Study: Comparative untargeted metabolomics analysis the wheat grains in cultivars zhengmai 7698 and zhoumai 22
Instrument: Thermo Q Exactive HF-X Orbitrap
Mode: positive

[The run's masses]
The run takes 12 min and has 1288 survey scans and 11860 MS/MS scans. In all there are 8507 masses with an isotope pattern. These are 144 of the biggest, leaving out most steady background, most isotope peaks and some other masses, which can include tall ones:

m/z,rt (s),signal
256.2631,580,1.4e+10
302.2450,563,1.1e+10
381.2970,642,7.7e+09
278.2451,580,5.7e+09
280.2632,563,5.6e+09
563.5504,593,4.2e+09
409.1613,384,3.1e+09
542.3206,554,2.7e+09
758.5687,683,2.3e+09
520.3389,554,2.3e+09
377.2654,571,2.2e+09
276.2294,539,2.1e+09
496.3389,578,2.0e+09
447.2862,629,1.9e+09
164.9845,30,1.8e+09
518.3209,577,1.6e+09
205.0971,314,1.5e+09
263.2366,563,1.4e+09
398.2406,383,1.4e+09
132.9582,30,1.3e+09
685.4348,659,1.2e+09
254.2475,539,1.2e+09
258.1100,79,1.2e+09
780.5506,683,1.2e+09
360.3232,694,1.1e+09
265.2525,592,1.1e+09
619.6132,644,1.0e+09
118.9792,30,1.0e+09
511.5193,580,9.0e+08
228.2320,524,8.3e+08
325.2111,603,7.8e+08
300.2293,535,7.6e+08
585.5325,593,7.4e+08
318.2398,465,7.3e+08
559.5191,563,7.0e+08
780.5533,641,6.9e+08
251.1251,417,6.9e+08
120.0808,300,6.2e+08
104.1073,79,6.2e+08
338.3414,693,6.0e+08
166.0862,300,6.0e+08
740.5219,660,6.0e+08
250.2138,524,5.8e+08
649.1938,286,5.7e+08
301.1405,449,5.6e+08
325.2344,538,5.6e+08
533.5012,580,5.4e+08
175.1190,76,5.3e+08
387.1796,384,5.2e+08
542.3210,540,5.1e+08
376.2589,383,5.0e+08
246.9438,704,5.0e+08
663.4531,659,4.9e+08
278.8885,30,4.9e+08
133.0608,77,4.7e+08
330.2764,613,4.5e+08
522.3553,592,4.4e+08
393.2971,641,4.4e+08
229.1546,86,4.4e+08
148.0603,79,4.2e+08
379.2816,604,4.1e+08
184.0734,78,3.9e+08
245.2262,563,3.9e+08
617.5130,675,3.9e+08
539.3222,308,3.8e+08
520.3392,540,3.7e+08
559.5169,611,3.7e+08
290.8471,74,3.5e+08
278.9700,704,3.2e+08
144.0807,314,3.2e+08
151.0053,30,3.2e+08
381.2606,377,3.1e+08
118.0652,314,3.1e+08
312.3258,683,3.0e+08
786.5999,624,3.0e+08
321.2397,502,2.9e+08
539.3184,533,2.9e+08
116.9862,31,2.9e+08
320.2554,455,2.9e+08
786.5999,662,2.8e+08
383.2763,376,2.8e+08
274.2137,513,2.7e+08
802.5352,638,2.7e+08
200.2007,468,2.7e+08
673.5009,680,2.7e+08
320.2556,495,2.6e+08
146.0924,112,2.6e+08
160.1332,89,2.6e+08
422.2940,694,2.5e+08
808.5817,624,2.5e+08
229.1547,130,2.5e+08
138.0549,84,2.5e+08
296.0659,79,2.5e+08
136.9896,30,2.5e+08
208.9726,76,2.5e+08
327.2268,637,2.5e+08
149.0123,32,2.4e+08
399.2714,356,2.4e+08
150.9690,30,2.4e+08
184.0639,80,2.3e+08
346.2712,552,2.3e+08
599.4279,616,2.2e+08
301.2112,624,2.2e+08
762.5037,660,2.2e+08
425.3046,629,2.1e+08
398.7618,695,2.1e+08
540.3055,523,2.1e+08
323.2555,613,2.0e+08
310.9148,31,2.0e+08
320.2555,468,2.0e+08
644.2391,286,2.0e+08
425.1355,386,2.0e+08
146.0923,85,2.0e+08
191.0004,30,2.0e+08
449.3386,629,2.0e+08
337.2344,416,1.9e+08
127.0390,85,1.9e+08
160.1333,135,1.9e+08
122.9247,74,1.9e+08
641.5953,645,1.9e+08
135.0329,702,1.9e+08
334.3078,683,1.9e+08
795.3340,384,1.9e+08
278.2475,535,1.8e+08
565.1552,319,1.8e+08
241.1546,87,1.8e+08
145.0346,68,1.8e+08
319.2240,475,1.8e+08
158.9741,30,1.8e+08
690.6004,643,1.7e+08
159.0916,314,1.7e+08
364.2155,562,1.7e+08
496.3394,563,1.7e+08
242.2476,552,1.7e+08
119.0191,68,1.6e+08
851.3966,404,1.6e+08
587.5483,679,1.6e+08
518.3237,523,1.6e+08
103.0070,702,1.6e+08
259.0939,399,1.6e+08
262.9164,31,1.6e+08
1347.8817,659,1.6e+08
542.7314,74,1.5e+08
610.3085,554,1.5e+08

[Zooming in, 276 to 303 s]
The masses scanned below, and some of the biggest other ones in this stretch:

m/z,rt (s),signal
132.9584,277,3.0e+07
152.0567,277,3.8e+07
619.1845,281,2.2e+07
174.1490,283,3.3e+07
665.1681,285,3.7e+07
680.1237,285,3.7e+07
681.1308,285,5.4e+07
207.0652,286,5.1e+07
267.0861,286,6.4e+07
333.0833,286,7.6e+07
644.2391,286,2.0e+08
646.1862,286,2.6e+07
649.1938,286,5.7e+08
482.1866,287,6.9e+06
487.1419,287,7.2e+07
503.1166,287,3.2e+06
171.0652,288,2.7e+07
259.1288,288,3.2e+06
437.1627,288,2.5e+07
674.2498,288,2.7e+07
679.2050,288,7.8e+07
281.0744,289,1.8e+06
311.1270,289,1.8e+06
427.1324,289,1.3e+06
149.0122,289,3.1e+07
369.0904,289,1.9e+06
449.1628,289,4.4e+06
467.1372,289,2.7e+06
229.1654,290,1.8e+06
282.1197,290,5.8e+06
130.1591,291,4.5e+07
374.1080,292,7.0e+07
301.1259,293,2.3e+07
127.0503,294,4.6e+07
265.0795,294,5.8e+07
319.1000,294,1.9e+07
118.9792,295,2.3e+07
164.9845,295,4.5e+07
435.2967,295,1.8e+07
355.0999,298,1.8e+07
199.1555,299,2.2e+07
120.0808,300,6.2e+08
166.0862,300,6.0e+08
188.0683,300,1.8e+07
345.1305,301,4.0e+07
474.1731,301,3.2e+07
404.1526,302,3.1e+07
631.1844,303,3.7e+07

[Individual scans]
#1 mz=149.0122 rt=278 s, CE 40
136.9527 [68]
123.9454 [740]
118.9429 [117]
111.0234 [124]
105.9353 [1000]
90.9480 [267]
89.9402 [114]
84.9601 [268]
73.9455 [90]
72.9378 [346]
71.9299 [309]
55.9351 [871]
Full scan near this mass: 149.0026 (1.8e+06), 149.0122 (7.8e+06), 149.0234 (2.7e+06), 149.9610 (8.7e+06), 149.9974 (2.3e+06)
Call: Reads as inorganic or metal-containing ion. The spectrum may be mixed.

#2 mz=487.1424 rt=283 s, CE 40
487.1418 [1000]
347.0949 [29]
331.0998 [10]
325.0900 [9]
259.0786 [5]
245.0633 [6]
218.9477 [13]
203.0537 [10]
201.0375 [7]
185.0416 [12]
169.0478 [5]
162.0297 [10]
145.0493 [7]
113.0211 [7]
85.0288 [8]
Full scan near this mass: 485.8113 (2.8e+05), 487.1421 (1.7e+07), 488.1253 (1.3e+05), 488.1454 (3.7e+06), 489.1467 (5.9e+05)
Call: Likely formula C19H28O13 ([M+Na]+, ion C19H28NaO13+).
Peaks:
- 85.0288: C4H5O2+
- 113.0211: C3H6NaO3+
- 145.0493: C6H9O4+
- 162.0297: C7H7NaO3+•
- 169.0478: C6H10NaO4+
- 185.0416: C6H10NaO5+
- 201.0375: C6H10NaO6+
- 203.0537: C6H12NaO6+
- 245.0633: C8H14NaO7+
- 259.0786: C9H16NaO7+
- 325.0900: C13H18NaO8+
- 331.0998: C12H20NaO9+
- 347.0949: C12H20NaO10+
- 487.1418: precursor

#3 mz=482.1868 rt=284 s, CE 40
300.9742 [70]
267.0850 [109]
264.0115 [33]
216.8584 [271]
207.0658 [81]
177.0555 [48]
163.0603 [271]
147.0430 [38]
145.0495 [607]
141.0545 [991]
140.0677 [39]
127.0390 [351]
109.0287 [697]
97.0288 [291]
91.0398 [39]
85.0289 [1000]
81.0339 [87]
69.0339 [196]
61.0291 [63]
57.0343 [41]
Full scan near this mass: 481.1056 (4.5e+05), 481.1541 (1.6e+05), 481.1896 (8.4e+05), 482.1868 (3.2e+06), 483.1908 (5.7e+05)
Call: Appears at about the same time as scan 2, and the two masses fit one molecule, C19H28O13, as [M+Na]+ there and [M+NH4]+ here. That would make the ion C19H32NO13+.
Peaks:
- 57.0343: C3H5O+
- 61.0291: C2H5O2+
- 69.0339: C4H5O+
- 81.0339: C5H5O+
- 85.0289: C4H5O2+
- 97.0288: C5H5O2+
- 109.0287: C6H5O2+
- 127.0390: C6H7O3+
- 141.0545: C7H9O3+
- 145.0495: C6H9O4+
- 163.0603: C6H11O5+
- 207.0658: C11H11O4+

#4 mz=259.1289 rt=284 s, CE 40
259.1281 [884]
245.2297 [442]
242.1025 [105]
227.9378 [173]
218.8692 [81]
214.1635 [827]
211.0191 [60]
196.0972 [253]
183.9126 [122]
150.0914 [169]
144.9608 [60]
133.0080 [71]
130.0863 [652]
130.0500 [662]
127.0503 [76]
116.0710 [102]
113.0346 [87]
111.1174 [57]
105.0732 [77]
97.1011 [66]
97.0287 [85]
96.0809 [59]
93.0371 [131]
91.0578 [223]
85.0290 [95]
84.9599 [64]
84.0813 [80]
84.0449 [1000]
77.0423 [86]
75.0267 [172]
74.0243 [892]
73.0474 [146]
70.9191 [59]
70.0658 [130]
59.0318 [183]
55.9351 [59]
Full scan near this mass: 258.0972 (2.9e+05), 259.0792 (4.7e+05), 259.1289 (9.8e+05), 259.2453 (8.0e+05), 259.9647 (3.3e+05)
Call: Composition C11H19N2O5+; not identified further. Class: Carboxylic acids and derivatives.
Peaks:
- 70.0658: C4H8N+
- 74.0243: C2H4NO2+
- 84.0449: C4H6NO+
- 84.0813: C5H10N+
- 85.0290: C4H5O2+
- 96.0809: C6H10N+
- 97.0287: C5H5O2+
- 97.1011: C7H13+
- 111.1174: C8H15+
- 113.0346: C4H5N2O2+
- 116.0710: C5H10NO2+
- 127.0503: C5H7N2O2+
- 130.0500: C5H8NO3+
- 130.0863: C6H12NO2+
- 150.0914: C9H12NO+
- 196.0972: C10H14NO3+
- 242.1025: C11H16NO5+
- 259.1281: precursor

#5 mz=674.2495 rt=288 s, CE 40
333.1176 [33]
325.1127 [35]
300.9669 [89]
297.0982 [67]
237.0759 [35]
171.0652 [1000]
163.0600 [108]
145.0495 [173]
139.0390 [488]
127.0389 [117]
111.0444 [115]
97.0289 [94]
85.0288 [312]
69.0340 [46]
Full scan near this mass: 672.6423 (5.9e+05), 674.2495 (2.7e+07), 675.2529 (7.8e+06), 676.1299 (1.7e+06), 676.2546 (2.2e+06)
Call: Composition C26H44NO19+; not identified further.
Peaks:
- 69.0340: C4H5O+
- 85.0288: C4H5O2+
- 97.0289: C5H5O2+
- 111.0444: C6H7O2+
- 127.0389: C6H7O3+
- 139.0390: C7H7O3+
- 145.0495: C6H9O4+
- 163.0600: C6H11O5+
- 171.0652: C8H11O4+
- 297.0982: C14H17O7+

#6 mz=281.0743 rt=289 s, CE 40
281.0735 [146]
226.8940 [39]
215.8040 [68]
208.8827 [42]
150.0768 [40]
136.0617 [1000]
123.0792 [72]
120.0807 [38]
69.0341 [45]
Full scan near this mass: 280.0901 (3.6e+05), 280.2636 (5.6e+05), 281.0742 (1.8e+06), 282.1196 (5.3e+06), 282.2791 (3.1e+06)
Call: Reads as inorganic or metal-containing ion. This scan alone may not settle the call.

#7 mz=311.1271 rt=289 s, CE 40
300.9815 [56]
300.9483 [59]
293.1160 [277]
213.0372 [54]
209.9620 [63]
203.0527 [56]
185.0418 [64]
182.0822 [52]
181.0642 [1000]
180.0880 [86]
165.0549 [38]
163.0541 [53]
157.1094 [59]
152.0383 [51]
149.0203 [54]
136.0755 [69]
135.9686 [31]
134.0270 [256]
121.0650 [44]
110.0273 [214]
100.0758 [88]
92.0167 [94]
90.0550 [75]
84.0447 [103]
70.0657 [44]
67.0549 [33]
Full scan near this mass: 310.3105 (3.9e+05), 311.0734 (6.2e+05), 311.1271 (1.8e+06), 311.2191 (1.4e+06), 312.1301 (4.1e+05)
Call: Likely formula C11H22N2O6S ([M+H]+, ion C11H23N2O6S+). The spectrum may be mixed.
Peaks:
- 70.0657: C4H8N+
- 84.0447: C4H6NO+
- 90.0550: C3H8NO2+
- 92.0167: C2H6NOS+
- 100.0758: C5H10NO+
- 110.0273: C2H8NO2S+
- 121.0650: C8H9O+
- 134.0270: C4H8NO2S+
- 136.0755: C8H10NO+
- 149.0203: C3H5N2O5+
- 152.0383: C4H10NO3S+
- 163.0541: C5H11N2O2S+
- 180.0880: C6H14NO5+
- 181.0642: C5H13N2O3S+
- 182.0822: C9H12NO3+
- 293.1160: C11H21N2O5S+
Chance of each structure for C11H22N2O6S [M+H]+:
- CC(C)(CO)C(O)C(=O)NCCC(=O)NCCS(=O)O (in silico) (22%)
- other (78%)

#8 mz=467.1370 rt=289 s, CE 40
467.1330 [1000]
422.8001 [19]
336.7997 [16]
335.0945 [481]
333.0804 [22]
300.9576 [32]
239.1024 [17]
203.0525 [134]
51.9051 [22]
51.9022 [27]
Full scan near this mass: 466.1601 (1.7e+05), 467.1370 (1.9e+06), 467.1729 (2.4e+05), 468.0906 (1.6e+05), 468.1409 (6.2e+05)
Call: Neutral losses: C5H8O4 to 335.0945. No confident formula. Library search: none.

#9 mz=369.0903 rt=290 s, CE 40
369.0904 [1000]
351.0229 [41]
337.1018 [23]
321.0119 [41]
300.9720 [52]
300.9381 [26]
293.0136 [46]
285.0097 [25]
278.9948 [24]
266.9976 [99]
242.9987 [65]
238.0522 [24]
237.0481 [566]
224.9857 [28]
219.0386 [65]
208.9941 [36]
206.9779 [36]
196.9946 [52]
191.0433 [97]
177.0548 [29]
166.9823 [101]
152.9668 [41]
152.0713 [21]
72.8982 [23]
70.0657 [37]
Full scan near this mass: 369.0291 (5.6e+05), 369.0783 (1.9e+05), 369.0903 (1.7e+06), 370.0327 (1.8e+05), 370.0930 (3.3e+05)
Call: Likely formula C13H18N2O9 ([M+Na]+, ion C13H18N2NaO9+).
Peaks:
- 70.0657: C4H8N+
- 177.0548: C10H9O3+
- 191.0433: C7H8N2NaO3+
- 206.9779: C5H3O9+
- 208.9941: C5H5O9+
- 219.0386: C8H8N2NaO4+
- 237.0481: C8H10N2NaO5+
- 242.9987: C6H6NNaO8+•
- 369.0904: precursor

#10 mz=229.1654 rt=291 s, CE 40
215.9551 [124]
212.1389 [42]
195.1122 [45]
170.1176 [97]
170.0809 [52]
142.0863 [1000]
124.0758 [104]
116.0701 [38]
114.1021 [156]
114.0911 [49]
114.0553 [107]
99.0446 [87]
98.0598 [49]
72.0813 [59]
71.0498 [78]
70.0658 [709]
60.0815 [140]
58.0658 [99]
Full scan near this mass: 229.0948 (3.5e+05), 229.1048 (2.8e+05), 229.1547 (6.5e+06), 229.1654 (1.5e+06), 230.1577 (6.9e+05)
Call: Ranked ion formulas (unconfirmed): C10H21N4O2+ 0.91. The first would be C10H20N4O2 as [M+H]+. Under C10H21N4O2+: fragment formulas: 212.1389 C10H18N3O2+, 170.1176 C9H16NO2+, 142.0863 C7H12NO2+, 124.0758 C7H10NO+, 114.1021 C5H12N3+, 114.0911 C6H12NO+, 114.0553 C5H8NO2+, 99.0446 C5H7O2+, 98.0598 C5H8NO+, 72.0813 C4H10N+, 71.0498 C4H7O+, 70.0658 C4H8N+, 60.0815 C3H10N+, 58.0658 C3H8N+. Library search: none. The spectrum may be mixed.

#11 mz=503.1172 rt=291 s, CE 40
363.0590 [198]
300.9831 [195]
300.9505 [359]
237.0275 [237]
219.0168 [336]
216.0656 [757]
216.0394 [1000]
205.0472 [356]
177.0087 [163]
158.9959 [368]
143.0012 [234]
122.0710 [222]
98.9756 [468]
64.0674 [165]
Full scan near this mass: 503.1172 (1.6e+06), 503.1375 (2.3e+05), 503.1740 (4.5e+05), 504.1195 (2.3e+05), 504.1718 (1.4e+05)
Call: Comes out with scan 2, and together they fit one molecule, C19H28O13, as [M+Na]+ there and [M+K]+ here. So this ion is probably C19H28KO13+.

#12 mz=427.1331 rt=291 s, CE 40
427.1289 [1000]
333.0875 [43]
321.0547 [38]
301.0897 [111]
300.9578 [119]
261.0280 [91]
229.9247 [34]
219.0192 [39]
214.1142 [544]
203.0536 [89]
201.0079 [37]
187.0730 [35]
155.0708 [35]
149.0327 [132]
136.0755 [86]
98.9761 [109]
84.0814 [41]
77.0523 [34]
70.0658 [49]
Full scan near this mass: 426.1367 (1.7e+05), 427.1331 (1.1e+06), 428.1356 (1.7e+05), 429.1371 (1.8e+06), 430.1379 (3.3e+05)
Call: Small ions: 155.0708 C8H11O3+, 84.0814 C5H10N+, 70.0658 C4H8N+. No confident formula. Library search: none.

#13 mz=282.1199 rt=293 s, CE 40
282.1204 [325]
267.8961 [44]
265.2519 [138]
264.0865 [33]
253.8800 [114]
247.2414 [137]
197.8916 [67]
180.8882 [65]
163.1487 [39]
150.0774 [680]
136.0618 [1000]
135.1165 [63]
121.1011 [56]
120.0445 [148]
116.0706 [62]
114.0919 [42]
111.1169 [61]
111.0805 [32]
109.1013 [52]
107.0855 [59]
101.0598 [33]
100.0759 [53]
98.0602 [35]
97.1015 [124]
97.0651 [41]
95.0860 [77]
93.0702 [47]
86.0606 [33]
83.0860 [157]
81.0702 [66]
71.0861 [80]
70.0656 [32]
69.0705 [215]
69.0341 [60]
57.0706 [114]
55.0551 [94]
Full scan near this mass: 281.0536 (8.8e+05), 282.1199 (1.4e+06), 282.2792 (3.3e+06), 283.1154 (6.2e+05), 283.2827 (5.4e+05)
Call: Composition C11H16N5O4+; not identified further.
Peaks:
- 55.0551: C4H7+
- 57.0706: C4H9+
- 69.0341: C4H5O+
- 69.0705: C5H9+
- 71.0861: C5H11+
- 81.0702: C6H9+
- 83.0860: C6H11+
- 93.0702: C7H9+
- 95.0860: C7H11+
- 97.0651: C6H9O+
- 97.1015: C7H13+
- 100.0759: C5H10NO+
- 107.0855: C8H11+
- 109.1013: C8H13+
- 111.1169: C8H15+
- 114.0919: C6H12NO+
- 116.0706: C5H10NO2+
- 120.0445: C7H6NO+
- 136.0618: C5H6N5+
- 150.0774: C6H8N5+
- 282.1204: precursor

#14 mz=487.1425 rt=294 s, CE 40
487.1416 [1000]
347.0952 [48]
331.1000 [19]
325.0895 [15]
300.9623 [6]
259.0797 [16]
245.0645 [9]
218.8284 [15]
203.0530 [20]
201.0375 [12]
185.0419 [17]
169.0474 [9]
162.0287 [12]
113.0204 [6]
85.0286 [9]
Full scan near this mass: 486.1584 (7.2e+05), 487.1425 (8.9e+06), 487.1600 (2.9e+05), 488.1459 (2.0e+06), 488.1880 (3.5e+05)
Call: Composition C19H28NaO13+; not identified further.
Peaks:
- 85.0286: C4H5O2+
- 113.0204: C3H6NaO3+
- 162.0287: C7H7NaO3+•
- 169.0474: C6H10NaO4+
- 185.0419: C6H10NaO5+
- 201.0375: C6H10NaO6+
- 203.0530: C6H12NaO6+
- 245.0645: C8H14NaO7+
- 259.0797: C9H16NaO7+
- 325.0895: C13H18NaO8+
- 331.1000: C12H20NaO9+
- 347.0952: C12H20NaO10+
- 487.1416: precursor

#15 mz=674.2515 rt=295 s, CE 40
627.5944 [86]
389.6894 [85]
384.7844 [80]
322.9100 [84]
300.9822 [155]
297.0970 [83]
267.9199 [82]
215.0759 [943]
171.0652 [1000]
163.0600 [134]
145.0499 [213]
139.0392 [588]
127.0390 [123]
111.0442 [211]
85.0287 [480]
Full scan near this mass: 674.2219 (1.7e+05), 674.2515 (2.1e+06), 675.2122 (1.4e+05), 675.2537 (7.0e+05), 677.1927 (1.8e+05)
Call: Likely formula C26H40O19 ([M+NH4]+, ion C26H44NO19+).
Peaks:
- 85.0287: C4H5O2+
- 111.0442: C6H7O2+
- 127.0390: C6H7O3+
- 139.0392: C7H7O3+
- 145.0499: C6H9O4+
- 163.0600: C6H11O5+
- 171.0652: C8H11O4+
- 215.0759: C6H15O8+
- 297.0970: C14H17O7+

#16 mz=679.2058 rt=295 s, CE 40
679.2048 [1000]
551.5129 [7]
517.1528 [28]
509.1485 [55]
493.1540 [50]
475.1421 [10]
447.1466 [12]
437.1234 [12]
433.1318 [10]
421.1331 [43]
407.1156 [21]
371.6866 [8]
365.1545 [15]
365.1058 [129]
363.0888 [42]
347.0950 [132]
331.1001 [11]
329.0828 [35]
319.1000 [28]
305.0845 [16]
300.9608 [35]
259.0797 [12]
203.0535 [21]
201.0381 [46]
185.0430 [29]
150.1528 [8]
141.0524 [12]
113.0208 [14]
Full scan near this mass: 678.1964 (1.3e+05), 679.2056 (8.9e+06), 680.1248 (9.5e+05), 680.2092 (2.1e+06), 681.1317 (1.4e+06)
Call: Elutes with scan 15, and together they fit one molecule, C26H40O19, as [M+NH4]+ there and [M+Na]+ here. That would make the ion C26H40NaO19+.
Peaks:
- 113.0208: C3H6NaO3+
- 141.0524: C5H10NaO3+
- 185.0430: C6H10NaO5+
- 201.0381: C6H10NaO6+
- 203.0535: C6H12NaO6+
- 259.0797: C9H16NaO7+
- 305.0845: C10H18NaO9+
- 319.1000: C11H20NaO9+
- 329.0828: C21H13O4+
- 331.1001: C12H20NaO9+
- 347.0950: C12H20NaO10+
- 363.0888: C21H15O6+
- 365.1058: C12H22NaO11+
- 365.1545: C26H21O2+
- 407.1156: C14H24NaO12+
- 421.1331: C15H26NaO12+
- 433.1318: C16H26NaO12+
- 447.1466: C17H28NaO12+
- 475.1421: C18H28NaO13+
- 493.1540: C18H30NaO14+
- 509.1485: C18H30NaO15+
- 517.1528: C20H30NaO14+
- 679.2048: precursor

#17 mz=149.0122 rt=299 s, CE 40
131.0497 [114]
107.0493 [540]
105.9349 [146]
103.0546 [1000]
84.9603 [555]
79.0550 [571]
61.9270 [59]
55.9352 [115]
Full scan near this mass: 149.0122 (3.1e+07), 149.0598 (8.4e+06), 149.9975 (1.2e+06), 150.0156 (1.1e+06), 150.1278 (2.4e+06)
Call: No confident formula. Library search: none.

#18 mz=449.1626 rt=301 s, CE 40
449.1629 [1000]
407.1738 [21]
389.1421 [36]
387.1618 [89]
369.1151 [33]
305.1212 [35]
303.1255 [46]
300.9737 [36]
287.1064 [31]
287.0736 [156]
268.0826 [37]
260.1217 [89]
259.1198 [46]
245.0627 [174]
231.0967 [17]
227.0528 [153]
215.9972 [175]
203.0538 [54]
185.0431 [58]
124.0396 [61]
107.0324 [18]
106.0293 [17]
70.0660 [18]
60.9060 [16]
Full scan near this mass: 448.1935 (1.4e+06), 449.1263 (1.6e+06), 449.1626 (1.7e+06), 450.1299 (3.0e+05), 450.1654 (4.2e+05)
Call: Small ions: 124.0396 C6H6NO2+, 70.0660 C4H8N+. No confident formula. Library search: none. The spectrum may be mixed.

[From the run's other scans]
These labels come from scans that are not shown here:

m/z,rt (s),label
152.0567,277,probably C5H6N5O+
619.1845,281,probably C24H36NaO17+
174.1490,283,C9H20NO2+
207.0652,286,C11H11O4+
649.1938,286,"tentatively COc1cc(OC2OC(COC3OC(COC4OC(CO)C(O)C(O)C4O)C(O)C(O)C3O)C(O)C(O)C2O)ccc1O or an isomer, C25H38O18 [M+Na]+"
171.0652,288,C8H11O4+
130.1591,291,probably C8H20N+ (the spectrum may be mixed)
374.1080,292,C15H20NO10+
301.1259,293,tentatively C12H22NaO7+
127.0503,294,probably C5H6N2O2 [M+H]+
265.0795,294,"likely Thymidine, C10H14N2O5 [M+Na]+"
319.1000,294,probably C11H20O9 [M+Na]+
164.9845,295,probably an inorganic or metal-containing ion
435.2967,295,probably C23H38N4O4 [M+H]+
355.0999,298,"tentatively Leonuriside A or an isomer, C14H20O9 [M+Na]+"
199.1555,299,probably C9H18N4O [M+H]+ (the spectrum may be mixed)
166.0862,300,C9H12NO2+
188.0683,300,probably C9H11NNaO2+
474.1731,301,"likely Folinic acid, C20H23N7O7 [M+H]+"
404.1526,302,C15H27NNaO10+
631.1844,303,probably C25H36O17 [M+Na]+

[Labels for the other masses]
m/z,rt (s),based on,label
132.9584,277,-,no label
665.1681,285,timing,probably [M+K]+ of the molecule that gives 649.1938 (C25H38O18)
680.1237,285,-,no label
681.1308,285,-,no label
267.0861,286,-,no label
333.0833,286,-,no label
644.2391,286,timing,probably [M+NH4]+ of the molecule that gives 649.1938 (C25H38O18)
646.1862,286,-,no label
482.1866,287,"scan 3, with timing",probably [M+NH4]+ of the molecule that gives 487.1419 (C19H28O13)
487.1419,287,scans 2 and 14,probably C19H28O13 [M+Na]+
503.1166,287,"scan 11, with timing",probably [M+K]+ of the molecule that gives 487.1419 (C19H28O13)
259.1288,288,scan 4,C11H19N2O5+
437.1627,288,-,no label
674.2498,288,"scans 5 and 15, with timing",probably [M+NH4]+ of the molecule that gives 679.2050 (C26H40O19)
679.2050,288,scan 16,probably C26H40O19 [M+Na]+
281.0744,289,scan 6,probably an inorganic or metal-containing ion
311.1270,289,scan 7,probably C11H22N2O6S [M+H]+ (the spectrum may be mixed)
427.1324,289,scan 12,no label
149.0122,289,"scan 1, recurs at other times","probably an inorganic or metal-containing ion (perhaps background, or a peak's tail)"
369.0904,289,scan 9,probably C13H18N2O9 [M+Na]+
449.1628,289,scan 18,no label
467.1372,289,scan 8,no label
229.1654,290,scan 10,no label
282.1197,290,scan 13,C11H16N5O4+
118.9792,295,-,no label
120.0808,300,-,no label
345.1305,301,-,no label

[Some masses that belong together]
- At 286 s, 3 masses probably come from one molecule, tentatively COc1cc(OC2OC(COC3OC(COC4OC(CO)C(O)C(O)C4O)C(O)C(O)C3O)C(O)C(O)C2O)ccc1O or an isomer (C25H38O18): 649.1938 [M+Na]+, 644.2391 [M+NH4]+ and 665.1681 [M+K]+.
- At 287 s, 3 masses probably come from one molecule, C19H28O13: 487.1419 [M+Na]+, 482.1866 [M+NH4]+ and 503.1166 [M+K]+.
- At 288 s, 2 masses probably come from one molecule, C26H40O19: 679.2050 [M+Na]+ and 674.2498 [M+NH4]+.